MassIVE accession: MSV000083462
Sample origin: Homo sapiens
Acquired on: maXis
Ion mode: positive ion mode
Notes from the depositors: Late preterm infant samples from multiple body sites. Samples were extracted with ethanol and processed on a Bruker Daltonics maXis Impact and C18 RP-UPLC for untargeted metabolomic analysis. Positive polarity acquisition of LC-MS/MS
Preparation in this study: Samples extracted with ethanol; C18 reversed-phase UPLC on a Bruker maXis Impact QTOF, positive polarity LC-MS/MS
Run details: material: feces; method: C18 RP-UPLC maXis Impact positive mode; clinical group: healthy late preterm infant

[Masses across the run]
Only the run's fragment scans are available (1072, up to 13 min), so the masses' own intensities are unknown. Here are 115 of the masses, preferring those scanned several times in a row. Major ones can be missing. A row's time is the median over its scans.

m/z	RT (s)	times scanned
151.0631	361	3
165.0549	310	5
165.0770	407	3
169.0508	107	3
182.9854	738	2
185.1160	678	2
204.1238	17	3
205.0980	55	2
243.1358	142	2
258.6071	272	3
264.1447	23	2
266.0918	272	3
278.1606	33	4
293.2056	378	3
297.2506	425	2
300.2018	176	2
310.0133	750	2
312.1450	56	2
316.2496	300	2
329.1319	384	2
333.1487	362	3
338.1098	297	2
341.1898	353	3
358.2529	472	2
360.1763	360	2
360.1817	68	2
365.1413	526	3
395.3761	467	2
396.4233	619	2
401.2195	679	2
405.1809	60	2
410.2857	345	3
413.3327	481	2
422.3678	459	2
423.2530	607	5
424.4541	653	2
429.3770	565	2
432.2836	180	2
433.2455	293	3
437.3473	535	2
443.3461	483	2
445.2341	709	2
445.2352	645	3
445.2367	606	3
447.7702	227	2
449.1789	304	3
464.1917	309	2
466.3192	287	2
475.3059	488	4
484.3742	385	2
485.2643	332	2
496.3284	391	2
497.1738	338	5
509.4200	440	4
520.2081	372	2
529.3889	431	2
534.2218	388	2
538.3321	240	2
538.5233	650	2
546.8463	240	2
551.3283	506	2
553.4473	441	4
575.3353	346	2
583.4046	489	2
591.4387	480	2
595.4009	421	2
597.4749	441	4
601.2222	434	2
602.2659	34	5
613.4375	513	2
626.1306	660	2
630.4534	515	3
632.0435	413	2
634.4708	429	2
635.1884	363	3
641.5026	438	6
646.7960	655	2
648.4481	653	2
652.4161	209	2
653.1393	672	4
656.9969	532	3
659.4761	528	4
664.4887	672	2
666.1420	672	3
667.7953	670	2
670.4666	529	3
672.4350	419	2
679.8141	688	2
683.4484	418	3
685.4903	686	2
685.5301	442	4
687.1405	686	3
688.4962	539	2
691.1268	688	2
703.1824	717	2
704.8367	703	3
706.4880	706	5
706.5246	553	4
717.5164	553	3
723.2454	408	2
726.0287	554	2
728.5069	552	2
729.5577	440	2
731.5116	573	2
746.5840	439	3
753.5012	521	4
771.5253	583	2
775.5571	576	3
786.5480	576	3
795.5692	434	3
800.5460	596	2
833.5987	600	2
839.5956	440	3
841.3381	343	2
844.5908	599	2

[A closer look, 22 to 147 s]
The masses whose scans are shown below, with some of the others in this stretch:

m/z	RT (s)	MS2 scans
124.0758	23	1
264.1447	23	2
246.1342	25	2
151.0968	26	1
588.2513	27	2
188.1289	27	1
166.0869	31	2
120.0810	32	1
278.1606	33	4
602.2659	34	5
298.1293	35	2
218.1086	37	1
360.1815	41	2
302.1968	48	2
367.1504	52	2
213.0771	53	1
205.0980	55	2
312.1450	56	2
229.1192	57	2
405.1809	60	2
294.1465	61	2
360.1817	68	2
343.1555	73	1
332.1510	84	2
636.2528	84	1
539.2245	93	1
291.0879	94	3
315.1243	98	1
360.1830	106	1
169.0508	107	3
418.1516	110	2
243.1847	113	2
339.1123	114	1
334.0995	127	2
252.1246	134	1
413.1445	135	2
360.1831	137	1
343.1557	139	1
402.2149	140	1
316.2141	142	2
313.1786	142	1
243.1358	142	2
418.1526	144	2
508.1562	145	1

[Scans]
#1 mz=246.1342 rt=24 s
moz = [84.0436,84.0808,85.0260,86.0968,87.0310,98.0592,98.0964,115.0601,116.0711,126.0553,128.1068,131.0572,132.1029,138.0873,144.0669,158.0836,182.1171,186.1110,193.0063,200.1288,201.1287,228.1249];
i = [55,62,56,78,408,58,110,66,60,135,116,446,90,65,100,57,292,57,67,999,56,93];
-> The ion is C11H20NO5+. Confidence 0.99. Likely class: Carboxylic acids and derivatives.
Chance of each structure for C11H19NO5 [M+H]+: CC(C)CC(C(=O)O)N1CC(O)CC1C(=O)O: 11%; not listed: 89%
Annotated peaks: 84.0436 C4H6NO+; 84.0808 C5H10N+; 86.0968 C5H12N+; 98.0964 C6H12N+; 116.0711 C5H10NO2+; 126.0553 C6H8NO2+; 128.1068 C7H14NO+; 132.1029 C6H14NO2+; 144.0669 C6H10NO3+; 158.0836 C7H12NO3+ (loss of C4H8O2); 182.1171 C10H16NO2+ (loss of CH2O2 + H2O); 200.1288 C10H18NO3+ (loss of CH2O2); 228.1249 C11H18NO4+ (loss of H2O)

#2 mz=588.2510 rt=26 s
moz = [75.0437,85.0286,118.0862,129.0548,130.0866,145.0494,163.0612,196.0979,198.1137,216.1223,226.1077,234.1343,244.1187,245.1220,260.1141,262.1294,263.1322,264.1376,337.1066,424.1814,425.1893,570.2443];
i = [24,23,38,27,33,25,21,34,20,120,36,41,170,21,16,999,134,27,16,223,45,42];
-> Ion C23H42NO16+, likely [M+H]+ of C23H41NO16; structure open. Confidence 0.95.
Annotated peaks: 234.1343 C10H20NO5+; 244.1187 C11H18NO5+; 262.1294 C11H20NO6+; 424.1814 C17H30NO11+; 570.2443 C23H40NO15+ (loss of H2O)

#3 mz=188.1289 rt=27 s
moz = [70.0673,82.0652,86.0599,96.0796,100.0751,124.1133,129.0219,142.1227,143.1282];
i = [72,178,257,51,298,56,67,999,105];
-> Likely 4-methyl-2-(2-oxopropylamino)pentanoic acid, CC(=O)CNC(CC(C)C)C(=O)O or a close isomer (C9H17NO3, [M+H]+). Confidence 0.73. Likely class: Carboxylic acids and derivatives.
Annotated peaks: 82.0652 C5H8N+; 86.0599 C4H8NO+; 100.0751 C5H10NO+ (loss of C4H8O2); 124.1133 C8H14N+ (loss of CH2O2 + H2O); 142.1227 C8H16NO+ (loss of CH2O2)

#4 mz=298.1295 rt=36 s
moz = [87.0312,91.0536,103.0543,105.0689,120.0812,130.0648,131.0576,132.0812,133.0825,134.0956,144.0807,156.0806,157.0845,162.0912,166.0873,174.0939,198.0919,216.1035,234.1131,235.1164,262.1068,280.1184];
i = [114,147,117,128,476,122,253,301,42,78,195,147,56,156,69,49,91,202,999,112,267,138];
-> Ion C14H20NO6+, likely [M+H]+ of C14H19NO6; structure open. Confidence 0.99. Likely class: Carboxylic acids and derivatives.
Chance of each structure for C14H19NO6 [M+H]+: O=C(O)C(Cc1ccccc1)NCC1(O)OCC(O)C1O: 28%; O=CC(NC(Cc1ccccc1)C(=O)O)C(O)C(O)CO (in silico): 5%; O=C(O)C(Cc1ccccc1)N=CC(O)C(O)C(O)CO (in silico): 3%; not listed: 64%
Annotated peaks: 91.0536 C7H7+; 103.0543 C8H7+; 120.0812 C8H10N+; 130.0648 C9H8N+; 132.0812 C9H10N+; 144.0807 C10H10N+; 156.0806 C11H10N+; 162.0912 C10H12NO+; 166.0873 C9H12NO2+; 174.0939 C11H12NO+; 198.0919 C13H12NO+; 216.1035 C13H14NO2+; 234.1131 C13H16NO3+ (loss of CH2O2 + H2O); 262.1068 C14H16NO4+ (loss of 2 H2O); 280.1184 C14H18NO5+ (loss of H2O)

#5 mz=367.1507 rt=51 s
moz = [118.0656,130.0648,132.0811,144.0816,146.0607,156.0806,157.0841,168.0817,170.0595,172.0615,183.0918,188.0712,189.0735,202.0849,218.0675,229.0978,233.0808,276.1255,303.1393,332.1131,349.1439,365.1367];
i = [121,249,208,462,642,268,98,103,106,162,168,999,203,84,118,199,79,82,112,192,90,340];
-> Level 3: C17H22N2O7 | [M+H]+ | 1-beta-D-Glucopyranosyl-L-tryptophan or isomer | NC(Cc1cn(C2OC(CO)C(O)C(O)C2O)c2ccccc12)C(=O)O. Compound class: Nucleoside and nucleotide analogues.
Annotated peaks: 118.0656 C8H8N+; 130.0648 C9H8N+; 132.0811 C9H10N+; 144.0816 C10H10N+; 146.0607 C9H8NO+; 156.0806 C11H10N+; 168.0817 C12H10N+; 172.0615 C7H10NO4+; 183.0918 C12H11N2+; 188.0712 C11H10NO2+; 218.0675 C8H12NO6+; 229.0978 C13H13N2O2+; 276.1255 C15H18NO4+ (loss of C2H5NO3); 332.1131 C17H18NO6+ (loss of H2O + NH3)

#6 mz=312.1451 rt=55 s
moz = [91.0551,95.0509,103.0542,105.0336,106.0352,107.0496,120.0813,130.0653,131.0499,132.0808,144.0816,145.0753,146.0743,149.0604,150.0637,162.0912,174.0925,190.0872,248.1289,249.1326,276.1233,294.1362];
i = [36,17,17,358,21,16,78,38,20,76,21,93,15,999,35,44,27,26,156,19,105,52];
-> Ion C15H22NO6+, likely [M+H]+ of C15H21NO6; structure open. Confidence 0.90.
Annotated peaks: 105.0336 C7H5O+; 120.0813 C8H10N+; 132.0808 C9H10N+; 149.0604 C9H9O2+; 162.0912 C10H12NO+; 248.1289 C14H18NO3+ (loss of CH2O2 + H2O); 276.1233 C15H18NO4+ (loss of 2 H2O); 294.1362 C15H20NO5+ (loss of H2O)

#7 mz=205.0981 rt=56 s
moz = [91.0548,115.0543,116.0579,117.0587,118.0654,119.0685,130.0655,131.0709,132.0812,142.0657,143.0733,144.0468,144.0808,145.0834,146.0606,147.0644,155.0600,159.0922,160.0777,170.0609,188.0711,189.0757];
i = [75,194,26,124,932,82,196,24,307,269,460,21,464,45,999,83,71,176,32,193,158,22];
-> [M+H]+, C11H12N2O2, NC(Cc1c[nH]c2ccccc12)C(=O)O, Tryptophan [level 2].
Annotated peaks: 91.0548 C7H7+; 115.0543 C9H7+ (loss of C2H6N2O2); 118.0654 C8H8N+ (loss of C3H5NO2); 130.0655 C9H8N+ indolylmethyl (quinolinium); 132.0812 C9H10N+ (loss of C2H3NO2); 142.0657 C10H8N+ (loss of CH5NO2); 144.0808 C10H10N+ (loss of CH3NO2); 146.0606 C9H8NO+ (loss of C2H5NO); 159.0922 C10H11N2+ tryptophan immonium; 170.0609 C11H8NO+ (loss of H2O + NH3); 188.0711 C11H10NO2+ (loss of NH3)

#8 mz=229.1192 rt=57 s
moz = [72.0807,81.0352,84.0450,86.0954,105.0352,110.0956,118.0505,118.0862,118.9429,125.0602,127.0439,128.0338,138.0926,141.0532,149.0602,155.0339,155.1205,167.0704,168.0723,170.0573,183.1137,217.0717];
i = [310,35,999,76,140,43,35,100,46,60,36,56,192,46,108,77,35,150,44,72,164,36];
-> Ion C10H17N2O4+, likely [M+H]+ of C10H16N2O4; structure open. Confidence 0.83.
Chance of each structure: Pyroglutamylvaline, CC(C)C(NC(=O)C1CCC(=O)N1)C(=O)O as [M+H]+: 8%; H-glu-val-oh, CC(C)C(NC(=O)C(N)CCC(=O)O)C(=O)O as [M+H-H2O]+: 5%; not listed: 87%
Annotated peaks: 72.0807 C4H10N+; 84.0450 C4H6NO+; 105.0352 C7H5O+; 118.0862 C5H12NO2+; 125.0602 C7H9O2+; 128.0338 C5H6NO3+; 138.0926 C8H12NO+ (loss of C2H5NO3); 149.0602 C9H9O2+; 155.0339 C7H7O4+ (loss of C3H10N2); 167.0704 C9H11O3+ (loss of CH6N2O); 183.1137 C9H15N2O2+ (loss of CH2O2)

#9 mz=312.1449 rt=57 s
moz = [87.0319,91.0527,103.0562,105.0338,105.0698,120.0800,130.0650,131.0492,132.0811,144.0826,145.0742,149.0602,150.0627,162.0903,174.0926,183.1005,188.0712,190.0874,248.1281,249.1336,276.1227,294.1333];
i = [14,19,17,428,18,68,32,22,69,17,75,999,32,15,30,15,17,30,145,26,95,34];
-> Ion C15H22NO6+, likely [M+H]+ of C15H21NO6; structure open. Confidence 0.90.
Annotated peaks: 105.0338 C7H5O+; 132.0811 C9H10N+; 149.0602 C9H9O2+; 248.1281 C14H18NO3+ (loss of CH2O2 + H2O); 276.1227 C15H18NO4+ (loss of 2 H2O)

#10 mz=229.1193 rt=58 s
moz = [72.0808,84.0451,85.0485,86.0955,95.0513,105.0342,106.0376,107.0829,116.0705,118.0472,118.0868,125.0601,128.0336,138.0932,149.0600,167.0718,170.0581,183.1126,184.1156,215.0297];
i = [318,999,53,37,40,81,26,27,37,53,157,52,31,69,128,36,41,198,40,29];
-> Ion C10H17N2O4+, likely [M+H]+ of C10H16N2O4; structure open. Confidence 0.85. Likely class: Carboxylic acids and derivatives.
Chance of each structure: Pyroglutamylvaline, CC(C)C(NC(=O)C1CCC(=O)N1)C(=O)O as [M+H]+: 8%; H-glu-val-oh, CC(C)C(NC(=O)C(N)CCC(=O)O)C(=O)O as [M+H-H2O]+: 5%; not listed: 87%
Annotated peaks: 72.0808 C4H10N+; 84.0451 C4H6NO+; 105.0342 C7H5O+; 118.0868 C5H12NO2+; 125.0601 C7H9O2+; 138.0932 C8H12NO+ (loss of C2H5NO3); 149.0600 C9H9O2+; 183.1126 C9H15N2O2+ (loss of CH2O2)

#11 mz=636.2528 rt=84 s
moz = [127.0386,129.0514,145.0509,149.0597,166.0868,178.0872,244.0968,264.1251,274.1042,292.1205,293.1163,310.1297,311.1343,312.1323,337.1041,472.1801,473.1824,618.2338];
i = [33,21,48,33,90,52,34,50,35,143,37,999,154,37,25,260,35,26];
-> Ion C27H42NO16+, likely [M+H]+ of C27H41NO16; structure open. Confidence 0.97. Likely class: Organooxygen compounds.
Annotated peaks: 145.0509 C6H9O4+; 166.0868 C9H12NO2+; 178.0872 C10H12NO2+; 264.1251 C14H18NO4+; 292.1205 C15H18NO5+; 310.1297 C15H20NO6+

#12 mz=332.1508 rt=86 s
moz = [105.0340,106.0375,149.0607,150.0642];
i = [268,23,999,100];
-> [M+NH4]+ of C18H18O5: Diethylene glycol dibenzoate, O=C(OCCOCCOC(=O)c1ccccc1)c1ccccc1. Confidence 0.97.
Chance of each structure for C18H18O5 [M+NH4]+: Diethylene glycol dibenzoate, O=C(OCCOCCOC(=O)c1ccccc1)c1ccccc1: 97%; not listed: 3%
Annotated peaks: 105.0340 C7H5O+ benzoyl; 149.0607 C9H9O2+

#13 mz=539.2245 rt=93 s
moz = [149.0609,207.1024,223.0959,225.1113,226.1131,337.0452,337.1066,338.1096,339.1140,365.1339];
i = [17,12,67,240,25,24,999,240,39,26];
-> Best ion formula, uncertain: C28H36NaO9+. Confidence 0.78.
Annotated peaks: 223.0959 C10H16NaO4+; 225.1113 C10H18NaO4+

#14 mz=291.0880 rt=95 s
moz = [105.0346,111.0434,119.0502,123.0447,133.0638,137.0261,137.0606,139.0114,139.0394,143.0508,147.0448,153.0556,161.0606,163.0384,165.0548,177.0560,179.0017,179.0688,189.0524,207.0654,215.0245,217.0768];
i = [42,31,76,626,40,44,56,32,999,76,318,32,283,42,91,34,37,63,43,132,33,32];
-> Neutral formula C15H14O6 ([M+H]+); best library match epicatechin, SMILES Oc1cc(O)c2c(c1)OC(c1ccc(O)c(O)c1)C(O)C2. The isomer 3`,4,4`,5,7-Pentahydroxyflavan (Oc1cc(O)c2c(c1)OC(c1ccc(O)c(O)c1)CC2O) fits about as well. (Flavonoids).
Annotated peaks: 111.0434 C6H7O2+; 119.0502 C8H7O+; 123.0447 C7H7O2+; 139.0394 C7H7O3+; 143.0508 C10H7O+; 147.0448 C9H7O2+; 153.0556 C8H9O3+; 161.0606 C10H9O2+; 165.0548 C9H9O3+; 177.0560 C10H9O3+; 207.0654 C11H11O4+ (loss of C4H4O2)

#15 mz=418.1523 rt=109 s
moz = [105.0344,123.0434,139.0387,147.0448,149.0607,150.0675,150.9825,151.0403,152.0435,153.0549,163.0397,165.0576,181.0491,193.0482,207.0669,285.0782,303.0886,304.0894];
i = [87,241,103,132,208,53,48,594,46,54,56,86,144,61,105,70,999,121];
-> The ion is C21H24NO8+. Confidence 0.99.
Annotated peaks: 105.0344 C7H5O+; 123.0434 C7H7O2+; 139.0387 C7H7O3+; 147.0448 C9H7O2+; 149.0607 C9H9O2+; 151.0403 C8H7O3+; 153.0549 C8H9O3+; 163.0397 C9H7O3+; 181.0491 C9H9O4+; 207.0669 C11H11O4+; 285.0782 C16H13O5+; 303.0886 C16H15O6+

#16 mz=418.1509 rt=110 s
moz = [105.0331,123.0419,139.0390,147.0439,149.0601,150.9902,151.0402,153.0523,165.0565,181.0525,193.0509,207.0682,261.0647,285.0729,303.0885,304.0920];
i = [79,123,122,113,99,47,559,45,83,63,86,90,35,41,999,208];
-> The ion is C21H24NO8+. Confidence 0.99.
Annotated peaks: 105.0331 C7H5O+; 139.0390 C7H7O3+; 147.0439 C9H7O2+; 149.0601 C9H9O2+; 151.0402 C8H7O3+; 165.0565 C9H9O3+; 181.0525 C9H9O4+; 193.0509 C10H9O4+; 207.0682 C11H11O4+; 303.0885 C16H15O6+

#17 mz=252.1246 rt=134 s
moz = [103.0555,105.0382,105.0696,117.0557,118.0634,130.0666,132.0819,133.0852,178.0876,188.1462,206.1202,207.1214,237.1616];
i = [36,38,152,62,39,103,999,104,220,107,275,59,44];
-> Ion C13H18NO4+, likely [M+H]+ of C13H17NO4; structure open. Confidence 0.99. Likely class: Carboxylic acids and derivatives.
Chance of each structure for C13H17NO4 [M+H]+: 2-[(2-ethoxy-2-oxoethyl)amino]-3-phenylpropanoic acid, CCOC(=O)CNC(Cc1ccccc1)C(=O)O: 21%; not listed: 79%
Annotated peaks: 105.0696 C8H9+; 117.0557 C5H9O3+; 130.0666 C9H8N+; 132.0819 C9H10N+; 178.0876 C10H12NO2+ (loss of C3H6O2); 206.1202 C12H16NO2+ (loss of CH2O2)

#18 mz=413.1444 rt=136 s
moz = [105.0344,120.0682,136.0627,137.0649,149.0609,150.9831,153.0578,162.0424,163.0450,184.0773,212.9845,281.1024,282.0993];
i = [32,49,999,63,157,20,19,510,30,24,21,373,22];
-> [M+H]+ of C15H20N6O8. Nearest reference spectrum N6-Threonylcarbamoyladenosine, C(O)C1OC(n2cnc3c(NC(=O)NC(C(=O)O)C(C)O)ncnc32)C(O)C1O; the fit is partial, so an isomer is as likely. (Nucleosides, nucleotides, and analogues > Purine nucleosides).
Annotated peaks: 281.1024 C10H13N6O4+

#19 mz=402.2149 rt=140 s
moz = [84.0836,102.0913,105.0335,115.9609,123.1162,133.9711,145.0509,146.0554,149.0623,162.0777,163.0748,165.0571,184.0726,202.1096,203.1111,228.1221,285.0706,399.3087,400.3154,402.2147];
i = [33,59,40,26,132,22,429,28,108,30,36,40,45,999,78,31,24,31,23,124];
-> Ion C19H32NO8+, likely [M+H]+ of C19H31NO8; structure open. Confidence 0.96. Likely class: Carboxylic acids and derivatives.
Chance of each structure for C19H31NO8 [M+H]+: CC1(C)CC(OC(=O)CCC(=O)O)CC(C)(C)N1CCOC(=O)CCC(=O)O (in silico): 22%; not listed: 78%
Annotated peaks: 102.0913 C5H12NO+; 123.1162 C9H15+; 145.0509 C6H9O4+; 149.0623 C9H9O2+; 202.1096 C9H16NO4+; 402.2147 precursor

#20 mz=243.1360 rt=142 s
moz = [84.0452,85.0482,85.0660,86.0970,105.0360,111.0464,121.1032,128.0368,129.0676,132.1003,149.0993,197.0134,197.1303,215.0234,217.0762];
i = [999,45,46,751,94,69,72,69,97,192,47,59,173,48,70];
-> The ion is C11H19N2O4+. Confidence 1.00. Likely class: Carboxylic acids and derivatives.
Annotated peaks: 84.0452 C4H6NO+; 85.0660 C5H9O+; 86.0970 C5H12N+; 111.0464 C6H7O2+; 121.1032 C9H13+; 129.0676 C5H9N2O2+; 197.1303 C10H17N2O2+ (loss of CH2O2)

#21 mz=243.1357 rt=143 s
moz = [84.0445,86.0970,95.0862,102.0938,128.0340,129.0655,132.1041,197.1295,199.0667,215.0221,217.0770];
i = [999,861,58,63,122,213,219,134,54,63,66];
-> The ion is C11H19N2O4+. Confidence 1.00. Likely class: Carboxylic acids and derivatives.
Annotated peaks: 84.0445 C4H6NO+; 86.0970 C5H12N+; 95.0862 C7H11+; 128.0340 C5H6NO3+; 129.0655 C5H9N2O2+; 132.1041 C6H14NO2+; 197.1295 C10H17N2O2+ (loss of CH2O2)

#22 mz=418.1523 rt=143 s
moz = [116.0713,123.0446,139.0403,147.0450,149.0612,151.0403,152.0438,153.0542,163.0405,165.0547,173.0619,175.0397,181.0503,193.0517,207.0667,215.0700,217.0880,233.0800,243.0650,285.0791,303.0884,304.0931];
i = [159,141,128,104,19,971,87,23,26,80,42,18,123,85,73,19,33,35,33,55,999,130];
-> Ion C21H24NO8+, likely [M+H]+ of C21H23NO8; structure open. Confidence 0.97. Likely class: Flavonoids.
Chance of each structure for C21H23NO8 [M+H]+: O=C(O)C1CCCN1Cc1c(O)cc(O)c2c1OC(c1ccc(O)c(O)c1)C(O)C2 (in silico): 17%; not listed: 83%
Annotated peaks: 116.0713 C5H10NO2+; 123.0446 C7H7O2+; 139.0403 C7H7O3+; 147.0450 C9H7O2+; 151.0403 C8H7O3+; 165.0547 C9H9O3+; 173.0619 C11H9O2+; 181.0503 C9H9O4+; 193.0517 C10H9O4+; 207.0667 C11H11O4+; 285.0791 C16H13O5+; 303.0884 C16H15O6+

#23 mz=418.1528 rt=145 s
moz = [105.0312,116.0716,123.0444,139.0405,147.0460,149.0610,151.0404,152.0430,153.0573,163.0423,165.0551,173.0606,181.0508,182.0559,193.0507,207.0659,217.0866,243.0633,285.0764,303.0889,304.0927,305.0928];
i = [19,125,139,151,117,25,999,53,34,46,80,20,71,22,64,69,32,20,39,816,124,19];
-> Ion C21H24NO8+, likely [M+H]+ of C21H23NO8; structure open. Confidence 0.97. Likely class: Flavonoids.
Chance of each structure for C21H23NO8 [M+H]+: O=C(O)C1CCCN1Cc1c(O)cc(O)c2c1OC(c1ccc(O)c(O)c1)C(O)C2 (in silico): 17%; not listed: 83%
Annotated peaks: 116.0716 C5H10NO2+; 123.0444 C7H7O2+; 139.0405 C7H7O3+; 147.0460 C9H7O2+; 151.0404 C8H7O3+; 165.0551 C9H9O3+; 181.0508 C9H9O4+; 193.0507 C10H9O4+; 207.0659 C11H11O4+; 303.0889 C16H15O6+

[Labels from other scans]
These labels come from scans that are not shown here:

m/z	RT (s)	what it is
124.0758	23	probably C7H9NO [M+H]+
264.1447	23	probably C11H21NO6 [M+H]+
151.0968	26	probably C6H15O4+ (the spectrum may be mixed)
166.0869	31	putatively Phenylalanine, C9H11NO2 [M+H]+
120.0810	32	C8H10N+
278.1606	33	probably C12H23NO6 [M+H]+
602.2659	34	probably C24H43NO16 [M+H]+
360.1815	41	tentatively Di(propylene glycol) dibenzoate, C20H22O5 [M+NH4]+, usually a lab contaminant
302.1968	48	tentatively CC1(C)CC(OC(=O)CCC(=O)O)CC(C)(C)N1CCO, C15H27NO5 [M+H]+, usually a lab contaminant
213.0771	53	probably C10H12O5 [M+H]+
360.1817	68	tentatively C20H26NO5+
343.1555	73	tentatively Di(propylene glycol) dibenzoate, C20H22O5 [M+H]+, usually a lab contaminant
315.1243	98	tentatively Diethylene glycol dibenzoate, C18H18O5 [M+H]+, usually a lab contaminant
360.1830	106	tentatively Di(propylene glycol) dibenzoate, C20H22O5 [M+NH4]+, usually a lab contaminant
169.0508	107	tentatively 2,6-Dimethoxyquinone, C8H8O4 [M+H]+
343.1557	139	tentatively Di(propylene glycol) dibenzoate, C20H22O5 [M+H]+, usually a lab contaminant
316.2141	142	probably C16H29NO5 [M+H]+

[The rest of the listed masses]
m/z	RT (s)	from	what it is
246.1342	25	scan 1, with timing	probably [M+H-H2O]+ of the molecule that gives 264.1447 (C11H21NO6)
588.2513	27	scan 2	probably C23H41NO16 [M+H]+
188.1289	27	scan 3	likely 4-methyl-2-(2-oxopropylamino)pentanoic acid or an isomer, C9H17NO3 [M+H]+
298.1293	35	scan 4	probably C14H19NO6 [M+H]+
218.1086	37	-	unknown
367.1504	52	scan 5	tentatively 1-beta-D-Glucopyranosyl-L-tryptophan or an isomer, C17H22N2O7 [M+H]+
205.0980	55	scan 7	putatively Tryptophan, C11H12N2O2 [M+H]+
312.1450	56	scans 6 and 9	probably C15H21NO6 [M+H]+
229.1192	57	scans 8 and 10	probably C10H16N2O4 [M+H]+
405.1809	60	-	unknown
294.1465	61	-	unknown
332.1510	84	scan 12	Diethylene glycol dibenzoate, C18H18O5 [M+NH4]+, usually a lab contaminant
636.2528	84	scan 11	probably C27H41NO16 [M+H]+
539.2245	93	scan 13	tentatively C28H36NaO9+
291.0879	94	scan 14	putatively epicatechin or an isomer, C15H14O6 [M+H]+
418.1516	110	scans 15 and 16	C21H24NO8+
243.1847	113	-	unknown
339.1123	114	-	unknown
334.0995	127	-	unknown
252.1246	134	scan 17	probably C13H17NO4 [M+H]+
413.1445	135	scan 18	tentatively N6-Threonylcarbamoyladenosine or an isomer, C15H20N6O8 [M+H]+
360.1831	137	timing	probably [M+NH4]+ of the molecule that gives 343.1557 (tentatively Di(propylene glycol) dibenzoate), usually a lab contaminant
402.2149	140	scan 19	probably C19H31NO8 [M+H]+
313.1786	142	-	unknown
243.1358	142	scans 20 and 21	C11H19N2O4+
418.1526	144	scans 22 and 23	probably C21H23NO8 [M+H]+
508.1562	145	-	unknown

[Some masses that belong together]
- At 23 s, 2 masses probably come from one molecule, C11H21NO6: 264.1447 [M+H]+ and 246.1342 [M+H-H2O]+.
- At 139 s, 2 masses probably come from one molecule, tentatively Di(propylene glycol) dibenzoate (C20H22O5), usually a lab contaminant: 343.1557 [M+H]+ and 360.1831 [M+NH4]+.